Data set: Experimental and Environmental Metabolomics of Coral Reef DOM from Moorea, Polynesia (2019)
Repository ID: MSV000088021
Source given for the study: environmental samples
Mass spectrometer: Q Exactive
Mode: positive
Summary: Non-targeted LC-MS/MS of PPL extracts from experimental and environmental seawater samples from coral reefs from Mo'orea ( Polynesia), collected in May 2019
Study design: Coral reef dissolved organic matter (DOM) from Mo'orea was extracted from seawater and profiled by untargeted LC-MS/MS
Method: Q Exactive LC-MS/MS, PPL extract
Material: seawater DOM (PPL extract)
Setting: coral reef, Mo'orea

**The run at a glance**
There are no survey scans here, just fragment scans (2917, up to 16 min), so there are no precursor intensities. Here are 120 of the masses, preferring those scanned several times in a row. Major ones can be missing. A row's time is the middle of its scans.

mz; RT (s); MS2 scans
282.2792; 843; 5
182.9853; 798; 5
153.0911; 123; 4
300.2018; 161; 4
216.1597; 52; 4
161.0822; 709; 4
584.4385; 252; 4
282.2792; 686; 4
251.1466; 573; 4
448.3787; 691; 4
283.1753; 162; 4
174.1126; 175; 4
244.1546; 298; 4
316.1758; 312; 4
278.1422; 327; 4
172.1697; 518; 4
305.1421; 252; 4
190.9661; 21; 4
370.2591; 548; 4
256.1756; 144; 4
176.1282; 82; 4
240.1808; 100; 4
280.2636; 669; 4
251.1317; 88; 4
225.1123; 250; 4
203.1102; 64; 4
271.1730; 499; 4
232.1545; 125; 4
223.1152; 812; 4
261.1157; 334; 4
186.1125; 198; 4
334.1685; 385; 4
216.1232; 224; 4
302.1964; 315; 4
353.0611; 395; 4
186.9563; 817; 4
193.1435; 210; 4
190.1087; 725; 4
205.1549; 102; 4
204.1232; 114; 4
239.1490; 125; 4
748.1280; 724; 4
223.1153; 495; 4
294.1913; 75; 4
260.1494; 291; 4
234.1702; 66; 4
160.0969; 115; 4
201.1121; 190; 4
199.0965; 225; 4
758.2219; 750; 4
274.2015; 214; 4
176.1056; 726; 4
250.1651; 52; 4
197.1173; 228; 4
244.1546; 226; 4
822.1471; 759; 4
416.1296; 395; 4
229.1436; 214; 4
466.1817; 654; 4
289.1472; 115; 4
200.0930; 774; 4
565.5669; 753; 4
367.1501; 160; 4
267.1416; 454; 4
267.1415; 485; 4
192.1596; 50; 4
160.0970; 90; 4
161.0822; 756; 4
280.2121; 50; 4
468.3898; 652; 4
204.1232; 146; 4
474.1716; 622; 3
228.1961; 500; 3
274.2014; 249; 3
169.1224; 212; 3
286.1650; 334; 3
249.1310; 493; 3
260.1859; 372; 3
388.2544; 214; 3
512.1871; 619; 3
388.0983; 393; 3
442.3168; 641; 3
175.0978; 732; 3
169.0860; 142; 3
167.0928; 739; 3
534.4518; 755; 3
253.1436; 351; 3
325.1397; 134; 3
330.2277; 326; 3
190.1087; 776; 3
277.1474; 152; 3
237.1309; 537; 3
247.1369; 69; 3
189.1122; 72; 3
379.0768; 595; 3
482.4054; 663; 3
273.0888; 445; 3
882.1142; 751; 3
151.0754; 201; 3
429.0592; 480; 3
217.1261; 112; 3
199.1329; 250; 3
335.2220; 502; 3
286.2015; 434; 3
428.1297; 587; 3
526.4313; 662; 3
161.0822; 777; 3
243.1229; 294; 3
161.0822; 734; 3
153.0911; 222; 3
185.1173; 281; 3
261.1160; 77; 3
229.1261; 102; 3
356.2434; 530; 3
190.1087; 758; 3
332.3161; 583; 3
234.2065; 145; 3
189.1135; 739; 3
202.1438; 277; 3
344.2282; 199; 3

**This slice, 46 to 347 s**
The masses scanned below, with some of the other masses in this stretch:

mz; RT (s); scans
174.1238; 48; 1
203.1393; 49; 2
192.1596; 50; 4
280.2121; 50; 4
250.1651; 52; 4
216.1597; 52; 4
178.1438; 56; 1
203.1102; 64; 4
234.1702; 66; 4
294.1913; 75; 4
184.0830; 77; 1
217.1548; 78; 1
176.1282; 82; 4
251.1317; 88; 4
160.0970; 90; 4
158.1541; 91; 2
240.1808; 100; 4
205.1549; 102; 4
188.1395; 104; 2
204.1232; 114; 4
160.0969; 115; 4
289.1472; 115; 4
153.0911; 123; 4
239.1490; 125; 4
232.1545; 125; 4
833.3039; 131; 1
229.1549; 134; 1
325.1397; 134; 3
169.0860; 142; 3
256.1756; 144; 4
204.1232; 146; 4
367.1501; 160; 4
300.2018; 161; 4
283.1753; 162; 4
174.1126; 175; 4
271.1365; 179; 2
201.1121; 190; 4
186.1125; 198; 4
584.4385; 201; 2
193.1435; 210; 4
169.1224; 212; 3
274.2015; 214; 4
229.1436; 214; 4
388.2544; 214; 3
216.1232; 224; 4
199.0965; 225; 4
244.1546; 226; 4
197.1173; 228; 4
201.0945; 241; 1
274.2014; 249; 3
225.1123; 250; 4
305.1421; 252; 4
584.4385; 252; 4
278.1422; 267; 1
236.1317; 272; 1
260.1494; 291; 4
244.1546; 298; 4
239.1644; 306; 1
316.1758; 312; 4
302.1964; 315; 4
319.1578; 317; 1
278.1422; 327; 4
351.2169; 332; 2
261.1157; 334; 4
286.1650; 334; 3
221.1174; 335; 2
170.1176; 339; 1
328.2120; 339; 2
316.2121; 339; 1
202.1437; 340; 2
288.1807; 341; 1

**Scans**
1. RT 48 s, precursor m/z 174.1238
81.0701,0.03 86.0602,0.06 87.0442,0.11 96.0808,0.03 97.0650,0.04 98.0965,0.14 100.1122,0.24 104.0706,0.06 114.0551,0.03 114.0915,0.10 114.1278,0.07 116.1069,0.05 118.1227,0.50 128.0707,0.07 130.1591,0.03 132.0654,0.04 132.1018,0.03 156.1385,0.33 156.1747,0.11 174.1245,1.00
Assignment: Best ion formula, uncertain: C7H16N3O2+. Estimated probability 0.69.
Fragment ions:
174.1245 = C7H16N3O2+ (precursor)
132.1018 = C6H14NO2+ (loss of CH2N2)
128.0707 = C6H10NO2+ (loss of CH6N2)
118.1227 = C6H16NO+ (loss of CN2O)
116.1069 = C6H14NO+ (loss of CH2N2O)
114.0915 = C6H12NO+ (loss of CH4N2O)
114.0551 = C5H8NO2+ (loss of C2H8N2)
104.0706 = C4H10NO2+ (loss of C3H6N2)
100.1122 = C6H14N+ (loss of CH2N2O2)
98.0965 = C6H12N+ (loss of CH4N2O2)
97.0650 = C6H9O+ (loss of CH7N3O)
96.0808 = C6H10N+ (loss of CH6N2O2)
87.0442 = C4H7O2+ (loss of C3H9N3)
86.0602 = C4H8NO+ (loss of C3H8N2O)
81.0701 = C6H9+ (loss of CH7N3O2)

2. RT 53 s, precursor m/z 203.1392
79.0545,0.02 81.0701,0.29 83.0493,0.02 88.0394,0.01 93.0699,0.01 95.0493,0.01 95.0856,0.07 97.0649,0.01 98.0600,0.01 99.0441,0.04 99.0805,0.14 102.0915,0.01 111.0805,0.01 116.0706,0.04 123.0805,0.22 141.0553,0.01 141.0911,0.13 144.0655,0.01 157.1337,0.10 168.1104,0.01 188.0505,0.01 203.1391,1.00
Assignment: The ion is C9H19N2O3+. Estimated probability 0.98.
Fragment ions:
203.1391 = C9H19N2O3+ (precursor)
157.1337 = C8H17N2O+ (loss of CH2O2)
141.0911 = C8H13O2+ (loss of CH6N2O)
116.0706 = C5H10NO2+ (loss of C4H9NO)
99.0805 = C6H11O+
99.0441 = C5H7O2+
95.0856 = C7H11+
88.0394 = C3H6NO2+
83.0493 = C5H7O+
81.0701 = C6H9+
79.0545 = C6H7+

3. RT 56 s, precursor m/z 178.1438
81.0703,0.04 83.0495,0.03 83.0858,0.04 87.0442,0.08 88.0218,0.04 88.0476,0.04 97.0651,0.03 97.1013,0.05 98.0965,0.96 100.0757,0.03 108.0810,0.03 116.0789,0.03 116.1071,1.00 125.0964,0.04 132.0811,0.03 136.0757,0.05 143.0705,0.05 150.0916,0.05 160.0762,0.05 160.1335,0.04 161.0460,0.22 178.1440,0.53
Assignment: C8H20NO3+; most likely C8H19NO3 as [M+H]+. No structure assigned. Estimated probability 0.98.
Fragment ions:
178.1440 = C8H20NO3+ (precursor)
116.1071 = C6H14NO+ (loss of C2H6O2)
98.0965 = C6H12N+
97.1013 = C7H13+
87.0442 = C4H7O2+
81.0703 = C6H9+

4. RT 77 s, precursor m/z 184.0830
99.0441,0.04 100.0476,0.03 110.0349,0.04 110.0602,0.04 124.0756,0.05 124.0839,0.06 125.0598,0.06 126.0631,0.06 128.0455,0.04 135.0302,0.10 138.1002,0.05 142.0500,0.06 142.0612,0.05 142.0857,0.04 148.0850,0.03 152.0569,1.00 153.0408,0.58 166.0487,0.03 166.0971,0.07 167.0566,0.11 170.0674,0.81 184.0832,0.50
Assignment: C6H10N5O2+; most likely C6H9N5O2 as [M+H]+. No structure assigned. Estimated probability 0.98.
Fragment ions:
184.0832 = C6H10N5O2+ (precursor)
170.0674 = C5H8N5O2+ (loss of CH2)
167.0566 = C6H7N4O2+ (loss of NH3)
153.0408 = C5H5N4O2+ (loss of CH5N)
152.0569 = C5H6N5O+ (loss of CH4O)
142.0612 = C5H8N3O2+ (loss of CH2N2)
135.0302 = C5H3N4O+
128.0455 = C4H6N3O2+ (loss of C2H4N2)

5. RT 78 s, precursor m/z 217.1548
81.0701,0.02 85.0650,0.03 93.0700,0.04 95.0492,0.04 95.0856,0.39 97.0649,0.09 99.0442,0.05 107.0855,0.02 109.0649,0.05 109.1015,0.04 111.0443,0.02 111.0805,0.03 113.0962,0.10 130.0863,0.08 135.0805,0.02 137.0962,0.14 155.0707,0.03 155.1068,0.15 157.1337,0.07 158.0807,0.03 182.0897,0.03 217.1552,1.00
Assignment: Best ion formula, uncertain: C10H21N2O3+. Estimated probability 0.81.
Fragment ions:
217.1552 = C10H21N2O3+ (precursor)
158.0807 = C7H12NO3+ (loss of C3H9N)
157.1337 = C8H17N2O+ (loss of C2H4O2)
155.1068 = C9H15O2+ (loss of CH6N2O)
137.0962 = C9H13O+
130.0863 = C6H12NO2+ (loss of C4H9NO)
113.0962 = C7H13O+
111.0805 = C7H11O+
111.0443 = C6H7O2+
109.1015 = C8H13+
109.0649 = C7H9O+
107.0855 = C8H11+
99.0442 = C5H7O2+
97.0649 = C6H9O+
95.0856 = C7H11+
95.0492 = C6H7O+
93.0700 = C7H9+
85.0650 = C5H9O+
81.0701 = C6H9+

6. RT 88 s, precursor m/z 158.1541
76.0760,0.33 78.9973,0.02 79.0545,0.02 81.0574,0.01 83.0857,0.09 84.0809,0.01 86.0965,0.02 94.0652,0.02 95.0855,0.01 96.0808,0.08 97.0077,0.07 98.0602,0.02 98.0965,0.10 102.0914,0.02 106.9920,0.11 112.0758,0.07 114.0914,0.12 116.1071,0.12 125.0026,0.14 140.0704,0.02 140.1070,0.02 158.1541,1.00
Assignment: C9H20NO+; most likely C9H19NO as [M+H]+. No structure assigned. Estimated probability 0.92.
Fragment ions:
158.1541 = C9H20NO+ (precursor)
116.1071 = C6H14NO+ (loss of C3H6)
114.0914 = C6H12NO+ (loss of C3H8)
102.0914 = C5H12NO+ (loss of C4H8)
98.0965 = C6H12N+ (loss of C3H8O)
96.0808 = C6H10N+
86.0965 = C5H12N+ (loss of C4H8O)
83.0857 = C6H11+ (loss of C3H9NO)
79.0545 = C6H7+
76.0760 = C3H10NO+ (loss of C6H10)

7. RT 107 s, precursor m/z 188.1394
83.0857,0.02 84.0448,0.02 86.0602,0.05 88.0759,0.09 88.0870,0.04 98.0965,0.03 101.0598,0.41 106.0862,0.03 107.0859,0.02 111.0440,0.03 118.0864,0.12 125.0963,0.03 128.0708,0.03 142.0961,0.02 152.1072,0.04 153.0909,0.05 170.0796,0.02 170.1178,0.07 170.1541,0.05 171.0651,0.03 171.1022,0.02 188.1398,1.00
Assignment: The ion is C8H18N3O2+. Estimated probability 0.97.
Fragment ions:
188.1398 = C8H18N3O2+ (precursor)
128.0708 = C6H10NO2+ (loss of C2H8N2)
118.0864 = C5H12NO2+ (loss of C3H6N2)
106.0862 = C4H12NO2+ (loss of C4H6N2)
101.0598 = C5H9O2+ (loss of C3H9N3)
98.0965 = C6H12N+ (loss of C2H6N2O2)
88.0870 = C3H10N3+
88.0759 = C4H10NO+
86.0602 = C4H8NO+
84.0448 = C4H6NO+
83.0857 = C6H11+

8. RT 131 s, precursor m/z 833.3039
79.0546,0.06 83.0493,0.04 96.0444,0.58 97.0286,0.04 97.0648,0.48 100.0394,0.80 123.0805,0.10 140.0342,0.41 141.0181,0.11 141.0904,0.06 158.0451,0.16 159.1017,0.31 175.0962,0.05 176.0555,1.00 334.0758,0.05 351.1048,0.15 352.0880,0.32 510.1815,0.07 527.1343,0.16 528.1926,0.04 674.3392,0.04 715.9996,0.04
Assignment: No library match. Formula: undetermined. Fragments with one fitting formula: 159.1017 C8H15O3+, 158.0451 C6H8NO4+, 141.0181 C6H5O4+, 140.0342 C6H6NO3+, 100.0394 C4H6NO2+, 97.0648 C6H9O+, 96.0444 C5H6NO+, 79.0546 C6H7+.

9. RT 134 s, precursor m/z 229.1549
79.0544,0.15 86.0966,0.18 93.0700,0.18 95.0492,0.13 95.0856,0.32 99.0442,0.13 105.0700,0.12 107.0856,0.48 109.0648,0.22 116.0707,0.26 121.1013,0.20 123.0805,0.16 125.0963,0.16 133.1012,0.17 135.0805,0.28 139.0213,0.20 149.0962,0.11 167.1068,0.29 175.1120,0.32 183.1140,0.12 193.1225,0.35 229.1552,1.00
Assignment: Best ion formula, uncertain: C11H21N2O3+. This scan alone may not settle the call. Estimated probability 0.76.
Fragment ions:
229.1552 = C11H21N2O3+ (precursor)
167.1068 = C10H15O2+ (loss of CH6N2O)
125.0963 = C8H13O+
116.0707 = C5H10NO2+
109.0648 = C7H9O+
107.0856 = C8H11+
105.0700 = C8H9+
99.0442 = C5H7O2+
95.0856 = C7H11+
95.0492 = C6H7O+
93.0700 = C7H9+
86.0966 = C5H12N+
79.0544 = C6H7+

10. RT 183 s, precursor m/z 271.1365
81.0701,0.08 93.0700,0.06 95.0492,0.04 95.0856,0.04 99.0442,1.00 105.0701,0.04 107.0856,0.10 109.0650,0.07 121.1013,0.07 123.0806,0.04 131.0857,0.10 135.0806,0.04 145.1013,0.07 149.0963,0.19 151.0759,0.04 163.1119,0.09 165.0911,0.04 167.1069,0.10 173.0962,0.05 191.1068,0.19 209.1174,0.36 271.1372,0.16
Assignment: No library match. Tentative formulas, best first: C14H23O3S+ 0.89. If C14H23O3S+: fragments: 209.1174 C12H17O3+, 191.1068 C12H15O2+, 173.0962 C12H13O+, 167.1069 C10H15O2+, 165.0911 C10H13O2+, 163.1119 C11H15O+, 151.0759 C9H11O2+, 145.1013 C11H13+, 131.0857 C10H11+, 109.0650 C7H9O+, 107.0856 C8H11+, 99.0442 C5H7O2+, 95.0492 C6H7O+, 93.0700 C7H9+, 81.0701 C6H9+.

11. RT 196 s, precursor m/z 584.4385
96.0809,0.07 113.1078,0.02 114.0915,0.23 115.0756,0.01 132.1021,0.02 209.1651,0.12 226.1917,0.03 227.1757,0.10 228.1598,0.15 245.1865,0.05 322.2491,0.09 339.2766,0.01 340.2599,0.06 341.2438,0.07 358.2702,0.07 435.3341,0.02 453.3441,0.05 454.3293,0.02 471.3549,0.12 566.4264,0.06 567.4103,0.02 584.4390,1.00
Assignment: Likely NCCCCCC(=O)NCCCCCC(=O)NCCCCCC(=O)NCCCCCC(=O)NCCCCCC(=O)O (C30H57N5O6, [M+H]+). Estimated probability 0.80.
Ranked candidates for C30H57N5O6 [M+H]+:
NCCCCCC(=O)NCCCCCC(=O)NCCCCCC(=O)NCCCCCC(=O)NCCCCCC(=O)O, p=80%
other, p=20%
Fragment ions:
584.4390 = C30H58N5O6+ (precursor)
567.4103 = C30H55N4O6+ (loss of NH3)
566.4264 = C30H56N5O5+ (loss of H2O)
471.3549 = C24H47N4O5+
453.3441 = C24H45N4O4+
435.3341 = C24H43N4O3+
358.2702 = C18H36N3O4+
341.2438 = C18H33N2O4+
340.2599 = C18H34N3O3+
339.2766 = C18H35N4O2+
322.2491 = C18H32N3O2+
245.1865 = C12H25N2O3+
228.1598 = C12H22NO3+
227.1757 = C12H23N2O2+
226.1917 = C12H24N3O+
209.1651 = C12H21N2O+
132.1021 = C6H14NO2+
114.0915 = C6H12NO+
113.1078 = C6H13N2+
96.0809 = C6H10N+

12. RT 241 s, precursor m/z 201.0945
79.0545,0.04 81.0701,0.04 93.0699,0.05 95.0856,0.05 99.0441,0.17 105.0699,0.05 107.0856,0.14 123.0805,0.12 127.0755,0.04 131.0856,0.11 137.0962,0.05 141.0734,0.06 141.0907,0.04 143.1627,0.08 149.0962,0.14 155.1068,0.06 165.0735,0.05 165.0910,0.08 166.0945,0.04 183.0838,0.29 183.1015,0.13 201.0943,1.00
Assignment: C10H17O2S+; most likely C10H16O2S as [M+H]+. No structure assigned. Estimated probability 0.72.
Fragment ions:
201.0943 = C10H17O2S+ (precursor)
183.0838 = C10H15OS+ (loss of H2O)
165.0910 = C10H13O2+
165.0735 = C10H13S+ (loss of 2 H2O)
155.1068 = C9H15O2+ (loss of CH2S)
141.0907 = C8H13O2+ (loss of C2H4S)
141.0734 = C8H13S+ (loss of C2H4O2)
137.0962 = C9H13O+ (loss of CH4OS)
131.0856 = C10H11+
127.0755 = C7H11O2+ (loss of C3H6S)
107.0856 = C8H11+ (loss of C2H6O2S)
105.0699 = C8H9+
99.0441 = C5H7O2+
95.0856 = C7H11+
93.0699 = C7H9+
81.0701 = C6H9+
79.0545 = C6H7+

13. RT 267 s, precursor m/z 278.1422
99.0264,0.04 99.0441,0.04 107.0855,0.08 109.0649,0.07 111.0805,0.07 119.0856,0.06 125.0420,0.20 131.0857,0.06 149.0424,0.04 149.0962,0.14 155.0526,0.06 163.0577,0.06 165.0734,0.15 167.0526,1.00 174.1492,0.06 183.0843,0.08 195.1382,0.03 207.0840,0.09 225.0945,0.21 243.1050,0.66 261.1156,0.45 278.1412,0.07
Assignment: The ion is C12H24NO4S+. Estimated probability 1.00.
Fragment ions:
278.1412 = C12H24NO4S+ (precursor)
261.1156 = C12H21O4S+ (loss of NH3)
243.1050 = C12H19O3S+ (loss of H2O + NH3)
225.0945 = C12H17O2S+ (loss of 2 H2O + NH3)
207.0840 = C12H15OS+
183.0843 = C10H15OS+
174.1492 = C9H20NO2+
167.0526 = C9H11OS+
165.0734 = C10H13S+
163.0577 = C10H11S+
149.0424 = C9H9S+
131.0857 = C10H11+
125.0420 = C7H9S+
119.0856 = C9H11+
111.0805 = C7H11O+
109.0649 = C7H9O+
107.0855 = C8H11+
99.0441 = C5H7O2+
99.0264 = C5H7S+

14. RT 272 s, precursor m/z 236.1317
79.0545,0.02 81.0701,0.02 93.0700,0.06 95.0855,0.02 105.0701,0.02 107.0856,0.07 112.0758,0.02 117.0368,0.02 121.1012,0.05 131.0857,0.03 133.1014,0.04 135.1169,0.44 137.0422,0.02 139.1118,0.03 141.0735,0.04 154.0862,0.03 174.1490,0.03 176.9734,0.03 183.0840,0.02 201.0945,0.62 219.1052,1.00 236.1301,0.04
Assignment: The ion is C10H22NO3S+. Estimated probability 1.00.
Fragment ions:
236.1301 = C10H22NO3S+ (precursor)
219.1052 = C10H19O3S+ (loss of NH3)
201.0945 = C10H17O2S+ (loss of H2O + NH3)
135.1169 = C10H15+
107.0856 = C8H11+
93.0700 = C7H9+

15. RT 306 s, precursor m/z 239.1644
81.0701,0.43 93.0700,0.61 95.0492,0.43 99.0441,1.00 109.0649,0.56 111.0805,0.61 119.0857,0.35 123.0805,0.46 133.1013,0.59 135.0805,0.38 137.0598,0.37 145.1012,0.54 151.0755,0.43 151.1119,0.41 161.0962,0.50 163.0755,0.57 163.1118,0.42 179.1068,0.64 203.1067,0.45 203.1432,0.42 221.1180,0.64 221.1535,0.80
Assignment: C14H23O3+; most likely C14H22O3 as [M+H]+. No structure assigned. Estimated probability 0.71.
Fragment ions:
221.1535 = C14H21O2+ (loss of H2O)
203.1432 = C14H19O+ (loss of 2 H2O)
179.1068 = C11H15O2+ (loss of C3H8O)
163.1118 = C11H15O+ (loss of C3H8O2)
161.0962 = C11H13O+
151.1119 = C10H15O+ (loss of C4H8O2)
151.0755 = C9H11O2+ (loss of C5H12O)
145.1012 = C11H13+
137.0598 = C8H9O2+
119.0857 = C9H11+
111.0805 = C7H11O+
109.0649 = C7H9O+
99.0441 = C5H7O2+
95.0492 = C6H7O+
93.0700 = C7H9+
81.0701 = C6H9+

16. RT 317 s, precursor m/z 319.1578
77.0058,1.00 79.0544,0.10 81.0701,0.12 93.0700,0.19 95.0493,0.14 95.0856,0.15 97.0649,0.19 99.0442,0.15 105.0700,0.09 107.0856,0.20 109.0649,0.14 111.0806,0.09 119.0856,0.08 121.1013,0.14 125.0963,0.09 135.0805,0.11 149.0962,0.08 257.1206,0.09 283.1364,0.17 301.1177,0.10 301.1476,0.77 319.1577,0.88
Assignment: Best ion formula, uncertain: C15H27O5S+. Estimated probability 0.56.
Fragment ions:
319.1577 = C15H27O5S+ (precursor)
301.1476 = C15H25O4S+ (loss of H2O)
283.1364 = C15H23O3S+ (loss of 2 H2O)
257.1206 = C13H21O3S+ (loss of C2H6O2)
125.0963 = C8H13O+
119.0856 = C9H11+
111.0806 = C7H11O+
109.0649 = C7H9O+
107.0856 = C8H11+
105.0700 = C8H9+
99.0442 = C5H7O2+
97.0649 = C6H9O+
95.0856 = C7H11+
95.0493 = C6H7O+
93.0700 = C7H9+
81.0701 = C6H9+
79.0544 = C6H7+
77.0058 = C2H5OS+

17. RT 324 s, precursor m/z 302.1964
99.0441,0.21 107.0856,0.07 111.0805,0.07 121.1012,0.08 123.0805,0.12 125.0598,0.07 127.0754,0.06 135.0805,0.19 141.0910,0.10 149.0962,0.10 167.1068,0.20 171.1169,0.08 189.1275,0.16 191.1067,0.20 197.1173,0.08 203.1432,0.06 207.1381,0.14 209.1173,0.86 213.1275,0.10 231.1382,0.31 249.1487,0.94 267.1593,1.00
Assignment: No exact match. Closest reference: Cyperanic acid, C=C(C(=O)O)C1CCC2(C)CCC(O)C2(C(C)=O)C1 ([M+NH4]+ 284.1856), shifted by +18.0106 (+H2O). That gives C15H28NO5+. Treat the relationship as a lead only.
Fragment ions:
267.1593 = C15H23O4+ (loss of H2O + NH3)
249.1487 = C15H21O3+ (loss of 2 H2O + NH3)
231.1382 = C15H19O2+
213.1275 = C15H17O+
209.1173 = C12H17O3+
207.1381 = C13H19O2+
203.1432 = C14H19O+
191.1067 = C12H15O2+
189.1275 = C13H17O+
111.0805 = C7H11O+
107.0856 = C8H11+

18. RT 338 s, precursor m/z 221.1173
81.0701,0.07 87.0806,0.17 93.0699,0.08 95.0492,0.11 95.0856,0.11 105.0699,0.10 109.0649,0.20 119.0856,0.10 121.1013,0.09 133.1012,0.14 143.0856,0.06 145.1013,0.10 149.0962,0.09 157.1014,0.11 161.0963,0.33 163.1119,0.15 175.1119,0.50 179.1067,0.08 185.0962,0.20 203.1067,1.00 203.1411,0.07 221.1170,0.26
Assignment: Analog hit: artemisinin | CC1CCC2C(C)C(=O)OC3OC4(C)CCC1C32OO4 | [M+H-H2O]+ | delta -44.0262 | -C2H4O. That gives C13H17O3+. The scaffold is a hypothesis.
Fragment ions:
221.1170 = C13H17O3+ (precursor)
203.1067 = C13H15O2+ (loss of H2O)
185.0962 = C13H13O+ (loss of 2 H2O)
179.1067 = C11H15O2+ (loss of C2H2O)
175.1119 = C12H15O+ (loss of CH2O2)
163.1119 = C11H15O+ (loss of C2H2O2)
161.0963 = C11H13O+ (loss of C2H4O2)
157.1014 = C12H13+ (loss of CH2O2 + H2O)
145.1013 = C11H13+ (loss of C2H4O3)
143.0856 = C11H11+ (loss of C2H6O3)
119.0856 = C9H11+
109.0649 = C7H9O+
105.0699 = C8H9+
95.0856 = C7H11+
95.0492 = C6H7O+
93.0699 = C7H9+
81.0701 = C6H9+

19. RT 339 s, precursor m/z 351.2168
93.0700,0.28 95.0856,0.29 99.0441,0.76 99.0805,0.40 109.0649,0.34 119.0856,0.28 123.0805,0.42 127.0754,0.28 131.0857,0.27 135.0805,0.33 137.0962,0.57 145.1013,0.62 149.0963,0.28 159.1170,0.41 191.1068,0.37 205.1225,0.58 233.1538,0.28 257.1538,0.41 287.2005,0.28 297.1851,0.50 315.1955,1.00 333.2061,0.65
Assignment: The ion is C20H31O5+. Estimated probability 1.00.
Fragment ions:
333.2061 = C20H29O4+ (loss of H2O)
315.1955 = C20H27O3+ (loss of 2 H2O)
297.1851 = C20H25O2+ (loss of 3 H2O)
287.2005 = C19H27O2+ (loss of CH2O2 + H2O)
257.1538 = C17H21O2+
233.1538 = C15H21O2+
205.1225 = C13H17O2+
191.1068 = C12H15O2+
159.1170 = C12H15+
145.1013 = C11H13+
137.0962 = C9H13O+
131.0857 = C10H11+
127.0754 = C7H11O2+
119.0856 = C9H11+
109.0649 = C7H9O+
99.0805 = C6H11O+
99.0441 = C5H7O2+
95.0856 = C7H11+
93.0700 = C7H9+

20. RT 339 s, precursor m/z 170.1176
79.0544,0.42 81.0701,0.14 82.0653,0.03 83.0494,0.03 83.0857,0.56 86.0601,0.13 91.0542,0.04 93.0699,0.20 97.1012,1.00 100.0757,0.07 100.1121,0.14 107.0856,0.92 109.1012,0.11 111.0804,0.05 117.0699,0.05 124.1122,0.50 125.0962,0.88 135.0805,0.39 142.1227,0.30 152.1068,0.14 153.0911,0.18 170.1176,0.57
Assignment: The ion is C9H16NO2+. Possibly formed in the source. Estimated probability 1.00.
Fragment ions:
170.1176 = C9H16NO2+ (precursor)
153.0911 = C9H13O2+ (loss of NH3)
152.1068 = C9H14NO+ (loss of H2O)
142.1227 = C8H16NO+ (loss of CO)
125.0962 = C8H13O+ (loss of CH3NO)
124.1122 = C8H14N+ (loss of CH2O2)
117.0699 = C9H9+ (loss of 2 H2O + NH3)
111.0804 = C7H11O+ (loss of C2H5NO)
109.1012 = C8H13+ (loss of CH3NO2)
107.0856 = C8H11+ (loss of CH5NO2)
100.1121 = C6H14N+ (loss of C3H2O2)
100.0757 = C5H10NO+ (loss of C4H6O)
97.1012 = C7H13+ (loss of C2H3NO2)
93.0699 = C7H9+ (loss of C2H7NO2)
86.0601 = C4H8NO+ (loss of C5H8O)
83.0857 = C6H11+ (loss of C3H5NO2)
81.0701 = C6H9+ (loss of C3H7NO2)
79.0544 = C6H7+ (loss of C3H9NO2)

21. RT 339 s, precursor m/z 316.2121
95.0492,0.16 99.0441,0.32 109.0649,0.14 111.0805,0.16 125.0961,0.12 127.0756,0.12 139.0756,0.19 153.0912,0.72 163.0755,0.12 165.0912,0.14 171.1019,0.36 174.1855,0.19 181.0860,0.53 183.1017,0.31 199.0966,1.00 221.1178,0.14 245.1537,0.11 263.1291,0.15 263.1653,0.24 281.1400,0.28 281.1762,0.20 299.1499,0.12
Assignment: C16H30NO5+; most likely C16H26O5 as [M+NH4]+. No structure assigned. Estimated probability 0.97.
Fragment ions:
263.1653 = C16H23O3+ (loss of 2 H2O + NH3)
245.1537 = C16H21O2+
221.1178 = C13H17O3+
199.0966 = C10H15O4+
183.1017 = C10H15O3+
174.1855 = C10H24NO+
171.1019 = C9H15O3+
165.0912 = C10H13O2+
163.0755 = C10H11O2+
153.0912 = C9H13O2+
139.0756 = C8H11O2+
127.0756 = C7H11O2+
125.0961 = C8H13O+
111.0805 = C7H11O+
109.0649 = C7H9O+
99.0441 = C5H7O2+
95.0492 = C6H7O+

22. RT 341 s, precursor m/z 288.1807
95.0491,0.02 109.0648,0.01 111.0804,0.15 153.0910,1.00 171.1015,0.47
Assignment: C14H26NO5+; most likely C14H22O5 as [M+NH4]+. No structure assigned. Estimated probability 0.96.
Fragment ions:
171.1015 = C9H15O3+
153.0910 = C9H13O2+
111.0804 = C7H11O+

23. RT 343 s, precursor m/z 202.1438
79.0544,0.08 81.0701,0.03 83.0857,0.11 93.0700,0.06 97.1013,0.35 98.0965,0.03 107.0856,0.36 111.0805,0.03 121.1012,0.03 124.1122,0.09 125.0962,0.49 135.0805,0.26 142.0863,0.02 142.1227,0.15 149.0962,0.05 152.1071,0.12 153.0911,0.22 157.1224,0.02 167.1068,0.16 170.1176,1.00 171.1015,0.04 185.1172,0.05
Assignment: The ion is C10H20NO3+. Estimated probability 1.00.
Fragment ions:
185.1172 = C10H17O3+ (loss of NH3)
171.1015 = C9H15O3+ (loss of CH5N)
170.1176 = C9H16NO2+ (loss of CH4O)
167.1068 = C10H15O2+ (loss of H2O + NH3)
153.0911 = C9H13O2+
152.1071 = C9H14NO+
142.1227 = C8H16NO+ (loss of C2H4O2)
125.0962 = C8H13O+ (loss of C2H7NO2)
124.1122 = C8H14N+ (loss of C2H6O3)
107.0856 = C8H11+
97.1013 = C7H13+
93.0700 = C7H9+
83.0857 = C6H11+
79.0544 = C6H7+

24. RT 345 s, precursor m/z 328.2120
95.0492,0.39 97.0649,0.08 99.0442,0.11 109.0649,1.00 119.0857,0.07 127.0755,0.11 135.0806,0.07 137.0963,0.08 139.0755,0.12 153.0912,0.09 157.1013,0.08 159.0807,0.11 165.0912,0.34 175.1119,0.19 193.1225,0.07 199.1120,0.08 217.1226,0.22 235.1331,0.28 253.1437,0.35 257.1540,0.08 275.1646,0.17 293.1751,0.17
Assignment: The ion is C17H30NO5+. Estimated probability 1.00.
Fragment ions:
293.1751 = C17H25O4+ (loss of H2O + NH3)
275.1646 = C17H23O3+ (loss of 2 H2O + NH3)
257.1540 = C17H21O2+
253.1437 = C14H21O4+ (loss of C3H9NO)
235.1331 = C14H19O3+
217.1226 = C14H17O2+
199.1120 = C14H15O+
193.1225 = C12H17O2+
175.1119 = C12H15O+
165.0912 = C10H13O2+
159.0807 = C11H11O+
157.1013 = C12H13+
153.0912 = C9H13O2+
139.0755 = C8H11O2+
137.0963 = C9H13O+
127.0755 = C7H11O2+
119.0857 = C9H11+
109.0649 = C7H9O+
99.0442 = C5H7O2+
97.0649 = C6H9O+
95.0492 = C6H7O+

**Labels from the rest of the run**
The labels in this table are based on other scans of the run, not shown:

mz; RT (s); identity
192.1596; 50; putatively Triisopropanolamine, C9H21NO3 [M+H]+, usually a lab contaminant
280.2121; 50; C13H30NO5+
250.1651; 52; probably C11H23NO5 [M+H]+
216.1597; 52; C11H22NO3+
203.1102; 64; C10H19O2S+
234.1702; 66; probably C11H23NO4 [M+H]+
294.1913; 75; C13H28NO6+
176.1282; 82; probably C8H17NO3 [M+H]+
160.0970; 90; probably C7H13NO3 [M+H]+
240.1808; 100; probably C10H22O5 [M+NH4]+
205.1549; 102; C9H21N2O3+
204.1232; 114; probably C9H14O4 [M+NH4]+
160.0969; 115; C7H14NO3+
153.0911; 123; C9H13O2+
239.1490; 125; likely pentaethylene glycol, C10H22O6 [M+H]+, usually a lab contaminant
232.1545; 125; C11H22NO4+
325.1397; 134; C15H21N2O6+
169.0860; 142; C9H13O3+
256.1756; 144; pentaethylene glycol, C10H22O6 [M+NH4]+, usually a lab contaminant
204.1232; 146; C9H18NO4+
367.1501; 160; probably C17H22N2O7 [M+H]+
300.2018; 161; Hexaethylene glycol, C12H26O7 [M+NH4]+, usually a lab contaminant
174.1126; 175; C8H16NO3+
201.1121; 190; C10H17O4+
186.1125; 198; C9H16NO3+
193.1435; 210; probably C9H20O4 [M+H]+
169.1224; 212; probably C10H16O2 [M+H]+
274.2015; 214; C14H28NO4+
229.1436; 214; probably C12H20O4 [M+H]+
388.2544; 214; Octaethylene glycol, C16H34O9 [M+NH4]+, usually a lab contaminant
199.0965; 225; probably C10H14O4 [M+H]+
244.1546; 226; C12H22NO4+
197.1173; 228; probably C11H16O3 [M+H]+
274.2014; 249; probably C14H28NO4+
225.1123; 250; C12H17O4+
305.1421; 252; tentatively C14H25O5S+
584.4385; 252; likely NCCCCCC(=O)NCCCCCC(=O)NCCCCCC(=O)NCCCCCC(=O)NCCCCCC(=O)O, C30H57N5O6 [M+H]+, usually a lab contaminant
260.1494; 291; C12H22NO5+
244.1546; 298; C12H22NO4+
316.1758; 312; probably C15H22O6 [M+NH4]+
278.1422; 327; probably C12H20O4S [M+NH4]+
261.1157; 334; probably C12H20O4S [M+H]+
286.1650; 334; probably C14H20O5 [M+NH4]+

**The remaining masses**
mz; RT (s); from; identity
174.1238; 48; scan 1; tentatively C7H16N3O2+
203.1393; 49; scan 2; C9H19N2O3+
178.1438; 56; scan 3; probably C8H19NO3 [M+H]+
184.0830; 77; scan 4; probably C6H9N5O2 [M+H]+
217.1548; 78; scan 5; tentatively C10H21N2O3+
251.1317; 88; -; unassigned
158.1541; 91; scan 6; probably C9H19NO [M+H]+
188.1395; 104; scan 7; C8H18N3O2+
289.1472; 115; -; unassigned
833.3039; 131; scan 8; unassigned
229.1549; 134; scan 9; tentatively C11H21N2O3+
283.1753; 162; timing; probably [M+H]+ of the molecule that gives 300.2018 (Hexaethylene glycol), usually a lab contaminant
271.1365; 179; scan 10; unassigned
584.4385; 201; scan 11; likely NCCCCCC(=O)NCCCCCC(=O)NCCCCCC(=O)NCCCCCC(=O)NCCCCCC(=O)O, C30H57N5O6 [M+H]+, usually a lab contaminant
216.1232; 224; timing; probably [M+NH4]+ of the molecule that gives 199.0965 (C10H14O4)
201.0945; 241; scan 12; probably C10H16O2S [M+H]+
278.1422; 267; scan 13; C12H24NO4S+
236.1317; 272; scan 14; C10H22NO3S+
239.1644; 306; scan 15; probably C14H22O3 [M+H]+
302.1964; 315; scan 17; C15H28NO5+
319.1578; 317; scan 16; tentatively C15H27O5S+
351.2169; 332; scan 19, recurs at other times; C20H31O5+ (perhaps background, or a peak's tail)
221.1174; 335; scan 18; C13H17O3+
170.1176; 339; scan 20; C9H16NO2+
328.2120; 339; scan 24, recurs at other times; C17H30NO5+ (perhaps background, or a peak's tail)
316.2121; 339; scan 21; probably C16H26O5 [M+NH4]+
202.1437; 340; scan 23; C10H20NO3+
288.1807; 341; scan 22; probably C14H22O5 [M+NH4]+

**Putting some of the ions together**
- At 161 s, 2 masses probably come from one molecule, Hexaethylene glycol (C12H26O7), usually a lab contaminant: 300.2018 [M+NH4]+ and 283.1753 [M+H]+.
- At 225 s, 2 masses probably come from one molecule, C10H14O4: 199.0965 [M+H]+ and 216.1232 [M+NH4]+.